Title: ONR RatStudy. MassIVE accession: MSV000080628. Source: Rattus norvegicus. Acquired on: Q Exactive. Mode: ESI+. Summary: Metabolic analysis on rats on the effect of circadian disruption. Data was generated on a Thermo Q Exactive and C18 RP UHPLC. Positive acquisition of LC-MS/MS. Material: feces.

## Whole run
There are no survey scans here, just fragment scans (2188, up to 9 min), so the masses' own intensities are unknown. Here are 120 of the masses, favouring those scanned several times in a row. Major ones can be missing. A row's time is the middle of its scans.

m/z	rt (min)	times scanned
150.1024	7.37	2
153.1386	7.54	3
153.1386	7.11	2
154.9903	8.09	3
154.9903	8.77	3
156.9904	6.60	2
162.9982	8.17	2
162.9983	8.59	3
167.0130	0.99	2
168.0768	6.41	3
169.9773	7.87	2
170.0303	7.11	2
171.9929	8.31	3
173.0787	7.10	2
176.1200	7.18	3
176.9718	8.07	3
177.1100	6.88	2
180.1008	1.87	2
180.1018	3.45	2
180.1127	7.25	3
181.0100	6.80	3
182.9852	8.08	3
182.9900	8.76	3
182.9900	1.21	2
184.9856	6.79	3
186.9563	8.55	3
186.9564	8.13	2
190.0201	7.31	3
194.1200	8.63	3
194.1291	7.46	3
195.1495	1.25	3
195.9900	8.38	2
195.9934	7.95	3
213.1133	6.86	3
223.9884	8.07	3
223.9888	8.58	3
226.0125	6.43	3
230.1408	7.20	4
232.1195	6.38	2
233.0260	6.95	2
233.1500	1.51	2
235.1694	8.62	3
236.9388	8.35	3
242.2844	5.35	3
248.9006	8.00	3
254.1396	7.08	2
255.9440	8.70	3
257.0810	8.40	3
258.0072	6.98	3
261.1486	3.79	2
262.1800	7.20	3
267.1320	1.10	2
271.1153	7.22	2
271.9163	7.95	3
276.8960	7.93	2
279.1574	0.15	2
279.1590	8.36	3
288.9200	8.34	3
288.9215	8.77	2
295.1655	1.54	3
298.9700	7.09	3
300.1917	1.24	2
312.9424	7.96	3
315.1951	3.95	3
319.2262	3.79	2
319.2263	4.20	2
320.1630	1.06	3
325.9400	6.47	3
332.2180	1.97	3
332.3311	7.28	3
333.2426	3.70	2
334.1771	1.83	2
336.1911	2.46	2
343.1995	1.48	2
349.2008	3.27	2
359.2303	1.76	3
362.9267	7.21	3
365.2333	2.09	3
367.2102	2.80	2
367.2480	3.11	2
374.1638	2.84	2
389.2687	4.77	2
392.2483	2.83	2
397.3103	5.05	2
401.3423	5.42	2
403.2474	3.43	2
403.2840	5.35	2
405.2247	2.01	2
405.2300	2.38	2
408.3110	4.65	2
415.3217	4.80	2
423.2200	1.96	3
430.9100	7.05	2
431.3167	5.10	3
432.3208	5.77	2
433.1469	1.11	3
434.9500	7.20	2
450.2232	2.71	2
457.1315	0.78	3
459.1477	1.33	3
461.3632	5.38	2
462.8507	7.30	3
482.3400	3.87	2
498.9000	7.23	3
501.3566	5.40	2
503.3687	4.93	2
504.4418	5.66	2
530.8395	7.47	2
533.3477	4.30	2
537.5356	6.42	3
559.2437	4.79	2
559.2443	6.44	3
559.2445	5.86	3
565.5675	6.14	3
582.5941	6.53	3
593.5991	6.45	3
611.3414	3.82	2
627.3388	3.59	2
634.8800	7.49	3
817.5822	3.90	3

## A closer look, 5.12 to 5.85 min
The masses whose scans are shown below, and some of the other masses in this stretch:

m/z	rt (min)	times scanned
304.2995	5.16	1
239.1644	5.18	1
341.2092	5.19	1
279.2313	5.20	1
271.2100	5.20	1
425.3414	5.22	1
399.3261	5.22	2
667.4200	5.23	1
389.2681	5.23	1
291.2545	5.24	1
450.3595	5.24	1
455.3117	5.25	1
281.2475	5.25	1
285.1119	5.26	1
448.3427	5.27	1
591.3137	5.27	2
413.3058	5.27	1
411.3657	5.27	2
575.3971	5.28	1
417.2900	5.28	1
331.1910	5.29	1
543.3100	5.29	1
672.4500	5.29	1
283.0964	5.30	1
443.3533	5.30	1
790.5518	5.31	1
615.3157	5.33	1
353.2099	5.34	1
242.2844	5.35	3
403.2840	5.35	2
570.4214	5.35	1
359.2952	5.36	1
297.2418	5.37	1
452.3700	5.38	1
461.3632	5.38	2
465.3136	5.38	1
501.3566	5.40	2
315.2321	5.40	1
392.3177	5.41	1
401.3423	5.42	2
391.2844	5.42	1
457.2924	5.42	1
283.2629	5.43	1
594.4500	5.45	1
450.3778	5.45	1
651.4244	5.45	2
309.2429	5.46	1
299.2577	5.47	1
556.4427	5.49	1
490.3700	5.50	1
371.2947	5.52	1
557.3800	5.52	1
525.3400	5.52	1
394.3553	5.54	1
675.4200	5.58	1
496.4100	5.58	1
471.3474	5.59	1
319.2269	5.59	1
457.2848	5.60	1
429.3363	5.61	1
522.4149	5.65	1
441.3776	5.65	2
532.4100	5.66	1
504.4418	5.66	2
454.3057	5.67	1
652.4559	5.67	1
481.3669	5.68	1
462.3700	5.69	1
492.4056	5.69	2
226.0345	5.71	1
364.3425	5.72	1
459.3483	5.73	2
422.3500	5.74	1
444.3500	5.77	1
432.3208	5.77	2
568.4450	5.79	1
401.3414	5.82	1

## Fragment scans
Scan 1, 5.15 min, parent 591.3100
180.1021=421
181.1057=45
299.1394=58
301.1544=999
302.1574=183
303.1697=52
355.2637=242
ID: Candidate ion formulas, none certain: C31H47N2O7S+ 0.09. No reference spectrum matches.

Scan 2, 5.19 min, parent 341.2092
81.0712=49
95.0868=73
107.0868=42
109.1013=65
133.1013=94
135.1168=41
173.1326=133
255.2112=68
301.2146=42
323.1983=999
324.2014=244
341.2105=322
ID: Likely formula C20H30O3 ([M+Na]+, ion C20H30NaO3+). (p = 0.84).
Fragment ions:
341.2105: C20H30NaO3+ (precursor)
323.1983: C20H28NaO2+
255.2112: C19H27+
173.1326: C13H17+
135.1168: C10H15+
133.1013: C10H13+
109.1013: C8H13+
Ranked candidates for C20H30O3 [M+Na]+:
0.06 12-Hydroxyabietic acid, CC(C)C1=CC2=CCC3C(C)(C(=O)O)CCCC3(C)C2CC1O
0.06 (Ent-7alpha)-7-Hydroxy-8(14),15-pimaradien-19-oic acid, C=CC1(C)C=C2C(O)CC3C(C)(C(=O)O)CCCC3(C)C2CC1
0.88 other

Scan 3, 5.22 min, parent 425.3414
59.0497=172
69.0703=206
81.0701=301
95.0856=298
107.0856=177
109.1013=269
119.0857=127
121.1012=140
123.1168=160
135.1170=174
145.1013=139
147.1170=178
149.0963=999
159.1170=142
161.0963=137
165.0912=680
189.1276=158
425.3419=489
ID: Composition C29H45O2+; not identified further. (p = 1.00). Class: Prenol lipids.
Fragment ions:
425.3419: C29H45O2+ (precursor)
189.1276: C13H17O+
165.0912: C10H13O2+
161.0963: C11H13O+
159.1170: C12H15+
149.0963: C10H13O+
147.1170: C11H15+
145.1013: C11H13+
135.1170: C10H15+
123.1168: C9H15+
121.1012: C9H13+
119.0857: C9H11+
109.1013: C8H13+
107.0856: C8H11+
95.0856: C7H11+
81.0701: C6H9+
69.0703: C5H9+
59.0497: C3H7O+

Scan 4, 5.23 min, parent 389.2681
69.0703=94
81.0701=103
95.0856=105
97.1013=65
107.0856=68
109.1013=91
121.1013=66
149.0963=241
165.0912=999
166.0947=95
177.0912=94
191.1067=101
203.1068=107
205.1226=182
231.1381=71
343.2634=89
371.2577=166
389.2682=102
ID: Composition C24H37O4+; not identified further. (p = 1.00). Class: Prenol lipids.
Fragment ions:
389.2682: C24H37O4+ (precursor)
371.2577: C24H35O3+
343.2634: C23H35O2+
231.1381: C15H19O2+
205.1226: C13H17O2+
203.1068: C13H15O2+
191.1067: C12H15O2+
177.0912: C11H13O2+
165.0912: C10H13O2+
149.0963: C10H13O+
121.1013: C9H13+
109.1013: C8H13+
107.0856: C8H11+
97.1013: C7H13+
95.0856: C7H11+
81.0701: C6H9+
69.0703: C5H9+

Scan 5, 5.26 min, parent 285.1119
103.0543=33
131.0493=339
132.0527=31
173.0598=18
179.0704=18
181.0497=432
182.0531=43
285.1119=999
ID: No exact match. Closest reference: Pinocembrin, O=C1CC(c2ccccc2)Oc2cc(O)cc(O)c21 ([M+H]+ 257.0808), shifted by +28.0313 (+C2H4). (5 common, 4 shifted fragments) Likely C17H16O4, observed as [M+H]+. The scaffold is a hypothesis.
Fragment ions:
285.1119: C17H17O4+ (precursor)
181.0497: C9H9O4+
179.0704: C10H11O3+
173.0598: C11H9O2+
131.0493: C9H7O+
103.0543: C8H7+

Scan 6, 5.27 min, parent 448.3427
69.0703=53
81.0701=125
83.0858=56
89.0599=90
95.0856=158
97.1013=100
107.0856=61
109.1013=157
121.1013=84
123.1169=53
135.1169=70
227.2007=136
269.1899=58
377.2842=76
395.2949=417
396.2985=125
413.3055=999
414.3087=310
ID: Tentatively CC(CCCC(C)C1CCC2C3C(O)CC4=CC(=O)CCC4(C)C3CCC12C)C(=O)O or a related isomer (C27H42O4, [M+NH4]+). (p = 0.56). Class: Steroids and steroid derivatives.
Fragment ions:
413.3055: C27H41O3+
395.2949: C27H39O2+
377.2842: C27H37O+
227.2007: C14H27O2+
135.1169: C10H15+
123.1169: C9H15+
121.1013: C9H13+
109.1013: C8H13+
107.0856: C8H11+
97.1013: C7H13+
95.0856: C7H11+
83.0858: C6H11+
81.0701: C6H9+
69.0703: C5H9+
Ranked candidates for C27H42O4 [M+NH4]+:
0.27 CC(CCCC(C)C1CCC2C3C(O)CC4=CC(=O)CCC4(C)C3CCC12C)C(=O)O
0.73 other

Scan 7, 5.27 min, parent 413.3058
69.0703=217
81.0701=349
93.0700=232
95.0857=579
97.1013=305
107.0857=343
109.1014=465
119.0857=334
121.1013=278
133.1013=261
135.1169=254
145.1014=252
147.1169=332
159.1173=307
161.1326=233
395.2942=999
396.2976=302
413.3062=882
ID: Comes out with scan 6, and together they fit one molecule, C27H42O4, as [M+NH4]+ there and [M+H-H2O]+ here. That would make the ion C27H41O3+.
Fragment ions:
413.3062: C27H41O3+ (precursor)
395.2942: C27H39O2+
161.1326: C12H17+
159.1173: C12H15+
147.1169: C11H15+
145.1014: C11H13+
135.1169: C10H15+
133.1013: C10H13+
121.1013: C9H13+
119.0857: C9H11+
109.1014: C8H13+
107.0857: C8H11+
97.1013: C7H13+
95.0857: C7H11+
93.0700: C7H9+
81.0701: C6H9+
69.0703: C5H9+

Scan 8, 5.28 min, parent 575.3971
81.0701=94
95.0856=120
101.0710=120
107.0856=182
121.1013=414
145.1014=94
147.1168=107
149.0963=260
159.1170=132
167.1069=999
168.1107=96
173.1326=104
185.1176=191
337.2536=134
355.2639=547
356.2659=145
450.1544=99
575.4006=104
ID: Small ions: 173.1326 C13H17+, 159.1170 C12H15+, 147.1168 C11H15+, 145.1014 C11H13+, 121.1013 C9H13+, 107.0856 C8H11+, 101.0710 C4H9N2O+, 95.0856 C7H11+, 81.0701 C6H9+. No formula scored well. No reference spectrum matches.

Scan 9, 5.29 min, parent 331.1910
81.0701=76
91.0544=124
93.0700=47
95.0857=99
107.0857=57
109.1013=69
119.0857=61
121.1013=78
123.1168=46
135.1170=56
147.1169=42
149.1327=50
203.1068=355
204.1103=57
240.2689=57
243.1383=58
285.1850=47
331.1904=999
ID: Composition C20H27O4+; not identified further. (p = 0.90).
Fragment ions:
331.1904: C20H27O4+ (precursor)
285.1850: C19H25O2+
243.1383: C16H19O2+
203.1068: C13H15O2+
149.1327: C11H17+
147.1169: C11H15+
135.1170: C10H15+
123.1168: C9H15+
121.1013: C9H13+
119.0857: C9H11+
109.1013: C8H13+
107.0857: C8H11+
95.0857: C7H11+
93.0700: C7H9+
91.0544: C7H7+
81.0701: C6H9+

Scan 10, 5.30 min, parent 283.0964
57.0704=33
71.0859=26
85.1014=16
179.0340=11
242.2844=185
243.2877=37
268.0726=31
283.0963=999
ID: Ion formula probably C17H15O4+.

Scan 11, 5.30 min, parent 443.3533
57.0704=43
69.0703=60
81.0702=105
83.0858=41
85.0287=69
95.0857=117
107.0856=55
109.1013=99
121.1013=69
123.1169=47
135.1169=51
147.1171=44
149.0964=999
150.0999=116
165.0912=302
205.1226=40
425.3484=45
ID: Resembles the [M+H]+ spectrum of 11-oxo-alpha-amyrin (CC1CCC2(C)CCC3(C)C(=CC(=O)C4C5(C)CCC(O)C(C)(C)C5CCC43C)C2C1C, m/z 441.3727); the precursor differs by +O -CH2. 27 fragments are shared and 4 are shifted. Ion C29H47O3+, neutral C29H46O3. The link is tentative.
Fragment ions:
165.0912: C10H13O2+
149.0964: C10H13O+
147.1171: C11H15+
135.1169: C10H15+
123.1169: C9H15+
121.1013: C9H13+
109.1013: C8H13+
107.0856: C8H11+
95.0857: C7H11+
85.0287: C4H5O2+
83.0858: C6H11+
81.0702: C6H9+
69.0703: C5H9+
57.0704: C4H9+

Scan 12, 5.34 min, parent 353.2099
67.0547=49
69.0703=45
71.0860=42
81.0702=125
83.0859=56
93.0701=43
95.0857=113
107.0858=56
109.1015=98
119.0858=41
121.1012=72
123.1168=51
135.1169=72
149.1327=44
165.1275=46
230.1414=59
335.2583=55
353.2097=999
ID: Likely formula C21H30O3 ([M+Na]+, ion C21H30NaO3+). (p = 0.72).
Fragment ions:
353.2097: C21H30NaO3+ (precursor)
165.1275: C11H17O+
149.1327: C11H17+
135.1169: C10H15+
123.1168: C9H15+
121.1012: C9H13+
119.0858: C9H11+
109.1015: C8H13+
107.0858: C8H11+
95.0857: C7H11+
93.0701: C7H9+
83.0859: C6H11+
81.0702: C6H9+
71.0860: C5H11+
69.0703: C5H9+
67.0547: C5H7+

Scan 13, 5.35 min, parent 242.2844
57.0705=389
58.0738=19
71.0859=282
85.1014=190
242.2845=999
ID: Composition C16H36N+; not identified further. (p = 1.00).
Fragment ions:
242.2845: C16H36N+ (precursor)
85.1014: C6H13+
71.0859: C5H11+
57.0705: C4H9+

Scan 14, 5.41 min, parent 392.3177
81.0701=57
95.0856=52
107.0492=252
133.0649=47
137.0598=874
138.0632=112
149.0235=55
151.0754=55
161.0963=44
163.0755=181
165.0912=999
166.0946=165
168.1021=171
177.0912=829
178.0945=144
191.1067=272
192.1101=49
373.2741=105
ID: Small ions: 95.0856 C7H11+, 81.0701 C6H9+. Candidate ion formulas, none certain: C24H42NO3+ 0.20. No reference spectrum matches.

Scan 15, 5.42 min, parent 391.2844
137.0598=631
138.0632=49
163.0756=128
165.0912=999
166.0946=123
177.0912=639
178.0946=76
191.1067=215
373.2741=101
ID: Ion formula probably C24H39O4+. Another ion of the same compound would help confirm this. (p = 0.89).
Fragment ions:
373.2741: C24H37O3+
191.1067: C12H15O2+
177.0912: C11H13O2+
165.0912: C10H13O2+
163.0756: C10H11O2+
137.0598: C8H9O2+

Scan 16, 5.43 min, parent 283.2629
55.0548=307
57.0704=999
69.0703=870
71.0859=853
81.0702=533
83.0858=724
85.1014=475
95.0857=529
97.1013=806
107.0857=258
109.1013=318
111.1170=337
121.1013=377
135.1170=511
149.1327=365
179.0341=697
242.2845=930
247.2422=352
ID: Composition C18H35O2+; not identified further. (p = 1.00).
Fragment ions:
247.2422: C18H31+
149.1327: C11H17+
135.1170: C10H15+
121.1013: C9H13+
111.1170: C8H15+
109.1013: C8H13+
107.0857: C8H11+
97.1013: C7H13+
95.0857: C7H11+
85.1014: C6H13+
83.0858: C6H11+
81.0702: C6H9+
71.0859: C5H11+
69.0703: C5H9+
57.0704: C4H9+
55.0548: C4H7+

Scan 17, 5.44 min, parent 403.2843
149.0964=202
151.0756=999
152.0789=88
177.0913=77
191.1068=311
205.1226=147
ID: Composition C25H39O4+; not identified further. (p = 1.00).
Fragment ions:
205.1226: C13H17O2+
191.1068: C12H15O2+
177.0913: C11H13O2+
151.0756: C9H11O2+
149.0964: C10H13O+

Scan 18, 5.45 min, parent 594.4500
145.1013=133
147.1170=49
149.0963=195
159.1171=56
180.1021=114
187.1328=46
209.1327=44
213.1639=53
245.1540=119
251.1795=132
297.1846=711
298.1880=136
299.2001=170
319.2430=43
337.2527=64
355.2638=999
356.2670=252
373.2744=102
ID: Small ions: 159.1171 C12H15+, 149.0963 C10H13O+, 145.1013 C11H13+. No formula scored well. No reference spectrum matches.

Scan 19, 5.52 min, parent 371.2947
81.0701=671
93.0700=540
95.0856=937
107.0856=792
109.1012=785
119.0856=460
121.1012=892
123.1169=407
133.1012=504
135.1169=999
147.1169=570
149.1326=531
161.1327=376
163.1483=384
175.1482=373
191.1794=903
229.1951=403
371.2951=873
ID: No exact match. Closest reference: Obeticholic acid, CCC1C(O)C2C3CCC(C(C)CCC(=O)O)C3(C)CCC2C2(C)CCC(O)CC12 ([M+H-2H2O]+ 385.3101), shifted by -14.0157 (-CH2). 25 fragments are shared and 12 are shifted. That gives C25H39O2+. The link is tentative.
Fragment ions:
371.2951: C25H39O2+ (precursor)
229.1951: C17H25+
191.1794: C14H23+
175.1482: C13H19+
163.1483: C12H19+
161.1327: C12H17+
149.1326: C11H17+
147.1169: C11H15+
135.1169: C10H15+
133.1012: C10H13+
123.1169: C9H15+
121.1012: C9H13+
119.0856: C9H11+
109.1012: C8H13+
107.0856: C8H11+
95.0856: C7H11+
93.0700: C7H9+
81.0701: C6H9+

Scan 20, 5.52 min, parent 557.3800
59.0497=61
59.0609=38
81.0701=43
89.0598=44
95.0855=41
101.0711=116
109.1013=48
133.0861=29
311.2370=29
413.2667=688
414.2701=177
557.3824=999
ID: Likely formula C32H54O6 ([M+Na]+, ion C32H54NaO6+). (p = 0.90).
Fragment ions:
557.3824: C32H54NaO6+ (precursor)
413.2667: C24H38NaO4+
311.2370: C22H31O+
109.1013: C8H13+
95.0855: C7H11+
81.0701: C6H9+
59.0497: C3H7O+
Ranked candidates for C32H54O6 [M+Na]+:
0.48 CCCCCCCC(=O)OC1CCC2(C)C(C1)CC(O)C1C2CC(O)C2(C)C(C(C)CCC(=O)O)CCC12
0.09 CCCCCCOC(=O)CCCC(C)(C)c1cc(O)c(C(C)(C)CCCC(=O)OCCCCCC)cc1O
0.43 other

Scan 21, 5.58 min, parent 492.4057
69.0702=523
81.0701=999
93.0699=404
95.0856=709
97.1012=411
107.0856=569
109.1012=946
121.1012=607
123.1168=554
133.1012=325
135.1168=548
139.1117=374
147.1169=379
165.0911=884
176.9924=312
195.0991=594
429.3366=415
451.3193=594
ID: Likely formula C30H50O4 ([M+NH4]+, ion C30H54NO4+). (p = 0.91).
Fragment ions:
429.3366: C28H45O3+
165.0911: C10H13O2+
147.1169: C11H15+
139.1117: C9H15O+
135.1168: C10H15+
133.1012: C10H13+
123.1168: C9H15+
121.1012: C9H13+
109.1012: C8H13+
107.0856: C8H11+
97.1012: C7H13+
95.0856: C7H11+
93.0699: C7H9+
81.0701: C6H9+
69.0702: C5H9+

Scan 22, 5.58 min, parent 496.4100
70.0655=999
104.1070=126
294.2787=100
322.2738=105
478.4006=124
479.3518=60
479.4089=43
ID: Ion formula probably C28H54N3O4+. (p = 0.76).
Fragment ions:
478.4006: C28H52N3O3+
322.2738: C20H36NO2+
294.2787: C19H36NO+
104.1070: C5H14NO+
70.0655: C4H8N+

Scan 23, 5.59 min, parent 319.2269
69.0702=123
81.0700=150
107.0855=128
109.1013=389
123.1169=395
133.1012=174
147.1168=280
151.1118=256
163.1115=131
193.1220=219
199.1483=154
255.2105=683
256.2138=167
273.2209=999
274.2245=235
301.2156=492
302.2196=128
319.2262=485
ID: Composition C20H31O3+; not identified further. (p = 1.00). Class: Prenol lipids.
Fragment ions:
319.2262: C20H31O3+ (precursor)
301.2156: C20H29O2+
273.2209: C19H29O+
255.2105: C19H27+
199.1483: C15H19+
193.1220: C12H17O2+
163.1115: C11H15O+
151.1118: C10H15O+
147.1168: C11H15+
133.1012: C10H13+
123.1169: C9H15+
109.1013: C8H13+
107.0855: C8H11+
81.0700: C6H9+
69.0702: C5H9+

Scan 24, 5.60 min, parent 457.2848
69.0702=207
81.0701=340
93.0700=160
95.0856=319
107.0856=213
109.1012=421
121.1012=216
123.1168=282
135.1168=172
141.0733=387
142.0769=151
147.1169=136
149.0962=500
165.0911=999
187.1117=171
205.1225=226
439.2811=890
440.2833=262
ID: Small ions: 147.1169 C11H15+, 135.1168 C10H15+, 123.1168 C9H15+, 121.1012 C9H13+, 109.1012 C8H13+, 107.0856 C8H11+, 95.0856 C7H11+, 93.0700 C7H9+, 81.0701 C6H9+, 69.0702 C5H9+. No formula scored well. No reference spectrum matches.

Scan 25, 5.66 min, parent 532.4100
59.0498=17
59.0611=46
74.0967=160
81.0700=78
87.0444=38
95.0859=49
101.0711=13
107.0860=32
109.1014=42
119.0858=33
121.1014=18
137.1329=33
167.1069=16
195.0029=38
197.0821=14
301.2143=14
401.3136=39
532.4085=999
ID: Likely formula C29H55N3O4 ([M+Na]+, ion C29H55N3NaO4+). Another ion of the same compound would help confirm this. (p = 0.75).
Fragment ions:
532.4085: C29H55N3NaO4+ (precursor)
401.3136: C23H42N2NaO2+
301.2143: C18H30NaO2+
197.0821: C10H13O4+
167.1069: C10H15O2+
137.1329: C10H17+
121.1014: C9H13+
119.0858: C9H11+
109.1014: C8H13+
107.0860: C8H11+
101.0711: C4H9N2O+
95.0859: C7H11+
87.0444: C4H7O2+
81.0700: C6H9+
74.0967: C4H12N+
59.0611: C2H7N2+
59.0498: C3H7O+

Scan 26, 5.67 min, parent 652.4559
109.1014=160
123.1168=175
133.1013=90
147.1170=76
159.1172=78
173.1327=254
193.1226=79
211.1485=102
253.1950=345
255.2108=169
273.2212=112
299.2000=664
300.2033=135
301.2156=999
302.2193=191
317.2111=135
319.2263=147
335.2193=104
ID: Likely formula C40H58O6 ([M+NH4]+, ion C40H62NO6+). (p = 0.97).
Fragment ions:
319.2263: C20H31O3+
317.2111: C20H29O3+
301.2156: C20H29O2+
299.2000: C20H27O2+
273.2212: C19H29O+
255.2108: C19H27+
253.1950: C19H25+
211.1485: C16H19+
193.1226: C12H17O2+
173.1327: C13H17+
159.1172: C12H15+
147.1170: C11H15+
133.1013: C10H13+
123.1168: C9H15+
109.1014: C8H13+

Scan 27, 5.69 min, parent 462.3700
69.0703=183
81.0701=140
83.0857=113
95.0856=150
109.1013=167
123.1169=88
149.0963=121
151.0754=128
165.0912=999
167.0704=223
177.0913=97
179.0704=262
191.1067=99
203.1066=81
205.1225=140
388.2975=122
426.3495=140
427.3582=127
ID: Mass differences fit 2 H2O to 426.3495. Small ions: 123.1169 C9H15+, 109.1013 C8H13+, 95.0856 C7H11+, 83.0857 C6H11+, 81.0701 C6H9+, 69.0703 C5H9+. Candidate ion formulas, none certain: C27H48N3O3+ 0.33; C25H53NO4P+ 0.11. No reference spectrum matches.

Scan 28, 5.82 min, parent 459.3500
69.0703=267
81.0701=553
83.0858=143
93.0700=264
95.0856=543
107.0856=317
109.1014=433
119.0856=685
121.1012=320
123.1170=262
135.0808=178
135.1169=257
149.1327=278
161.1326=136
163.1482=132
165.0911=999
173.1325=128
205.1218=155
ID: Composition C29H47O4+; not identified further. (p = 1.00). Class: Prenol lipids.
Fragment ions:
205.1218: C13H17O2+
173.1325: C13H17+
165.0911: C10H13O2+
163.1482: C12H19+
161.1326: C12H17+
149.1327: C11H17+
135.1169: C10H15+
135.0808: C9H11O+
123.1170: C9H15+
121.1012: C9H13+
119.0856: C9H11+
109.1014: C8H13+
107.0856: C8H11+
95.0856: C7H11+
93.0700: C7H9+
83.0858: C6H11+
81.0701: C6H9+
69.0703: C5H9+

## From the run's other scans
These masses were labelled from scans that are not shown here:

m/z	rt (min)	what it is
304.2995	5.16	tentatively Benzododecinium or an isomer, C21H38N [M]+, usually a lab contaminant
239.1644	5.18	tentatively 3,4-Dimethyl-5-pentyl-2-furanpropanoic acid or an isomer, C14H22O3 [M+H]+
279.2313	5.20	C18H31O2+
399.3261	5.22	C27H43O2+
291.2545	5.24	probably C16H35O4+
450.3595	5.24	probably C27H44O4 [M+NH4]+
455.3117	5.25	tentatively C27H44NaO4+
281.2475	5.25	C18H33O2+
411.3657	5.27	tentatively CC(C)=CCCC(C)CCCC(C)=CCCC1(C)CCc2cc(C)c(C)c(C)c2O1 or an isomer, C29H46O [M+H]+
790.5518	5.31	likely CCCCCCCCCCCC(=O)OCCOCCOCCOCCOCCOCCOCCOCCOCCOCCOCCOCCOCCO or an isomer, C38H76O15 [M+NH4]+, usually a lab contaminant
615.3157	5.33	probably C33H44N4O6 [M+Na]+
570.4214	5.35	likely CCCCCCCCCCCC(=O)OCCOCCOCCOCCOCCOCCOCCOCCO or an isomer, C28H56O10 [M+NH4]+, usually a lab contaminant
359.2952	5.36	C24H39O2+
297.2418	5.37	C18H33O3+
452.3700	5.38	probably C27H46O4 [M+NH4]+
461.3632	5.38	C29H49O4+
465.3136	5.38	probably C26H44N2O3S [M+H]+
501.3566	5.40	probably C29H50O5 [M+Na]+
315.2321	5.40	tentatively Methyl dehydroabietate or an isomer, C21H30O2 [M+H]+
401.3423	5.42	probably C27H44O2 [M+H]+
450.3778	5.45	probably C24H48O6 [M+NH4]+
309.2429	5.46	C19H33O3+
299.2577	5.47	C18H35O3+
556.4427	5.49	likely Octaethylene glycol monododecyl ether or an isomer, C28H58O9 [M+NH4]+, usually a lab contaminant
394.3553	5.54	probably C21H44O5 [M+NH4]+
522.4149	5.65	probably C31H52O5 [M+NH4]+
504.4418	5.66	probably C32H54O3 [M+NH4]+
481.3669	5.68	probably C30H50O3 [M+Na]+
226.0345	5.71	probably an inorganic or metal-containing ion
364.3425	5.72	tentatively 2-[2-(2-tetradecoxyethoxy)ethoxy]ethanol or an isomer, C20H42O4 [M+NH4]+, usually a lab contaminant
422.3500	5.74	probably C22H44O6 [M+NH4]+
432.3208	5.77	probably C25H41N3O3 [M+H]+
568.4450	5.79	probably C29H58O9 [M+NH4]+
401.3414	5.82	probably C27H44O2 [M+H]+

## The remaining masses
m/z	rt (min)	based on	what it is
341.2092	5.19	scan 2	probably C20H30O3 [M+Na]+
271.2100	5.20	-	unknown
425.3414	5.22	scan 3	C29H45O2+
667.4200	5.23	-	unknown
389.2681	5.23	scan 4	C24H37O4+
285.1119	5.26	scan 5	probably C17H16O4 [M+H]+
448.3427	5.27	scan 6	tentatively CC(CCCC(C)C1CCC2C3C(O)CC4=CC(=O)CCC4(C)C3CCC12C)C(=O)O or an isomer, C27H42O4 [M+NH4]+
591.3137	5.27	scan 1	unknown
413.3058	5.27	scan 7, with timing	probably [M+H-H2O]+ of the molecule that gives 448.3427 (C27H42O4)
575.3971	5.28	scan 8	unknown
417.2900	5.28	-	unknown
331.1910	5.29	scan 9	C20H27O4+
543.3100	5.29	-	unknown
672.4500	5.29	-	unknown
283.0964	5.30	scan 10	tentatively C17H15O4+
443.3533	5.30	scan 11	probably C29H46O3 [M+H]+
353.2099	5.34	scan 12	probably C21H30O3 [M+Na]+
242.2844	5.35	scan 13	C16H36N+
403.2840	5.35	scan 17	C25H39O4+
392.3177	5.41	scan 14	unknown
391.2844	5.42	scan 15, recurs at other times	tentatively C24H39O4+ (perhaps background, or a peak's tail)
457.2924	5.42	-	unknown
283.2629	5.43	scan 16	C18H35O2+
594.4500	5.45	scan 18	unknown
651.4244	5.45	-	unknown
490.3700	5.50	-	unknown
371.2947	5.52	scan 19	C25H39O2+
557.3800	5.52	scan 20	probably C32H54O6 [M+Na]+
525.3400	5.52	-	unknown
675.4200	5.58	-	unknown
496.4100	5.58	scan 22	tentatively C28H54N3O4+
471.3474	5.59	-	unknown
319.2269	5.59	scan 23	C20H31O3+
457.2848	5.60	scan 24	unknown
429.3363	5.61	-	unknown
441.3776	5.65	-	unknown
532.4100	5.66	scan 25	probably C29H55N3O4 [M+Na]+
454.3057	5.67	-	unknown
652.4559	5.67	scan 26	probably C40H58O6 [M+NH4]+
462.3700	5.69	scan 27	unknown
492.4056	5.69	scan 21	probably C30H50O4 [M+NH4]+
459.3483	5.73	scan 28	C29H47O4+
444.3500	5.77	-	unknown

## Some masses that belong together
- At 5.27 min, 2 masses probably come from one molecule, tentatively CC(CCCC(C)C1CCC2C3C(O)CC4=CC(=O)CCC4(C)C3CCC12C)C(=O)O or an isomer (C27H42O4): 448.3427 [M+NH4]+ and 413.3058 [M+H-H2O]+.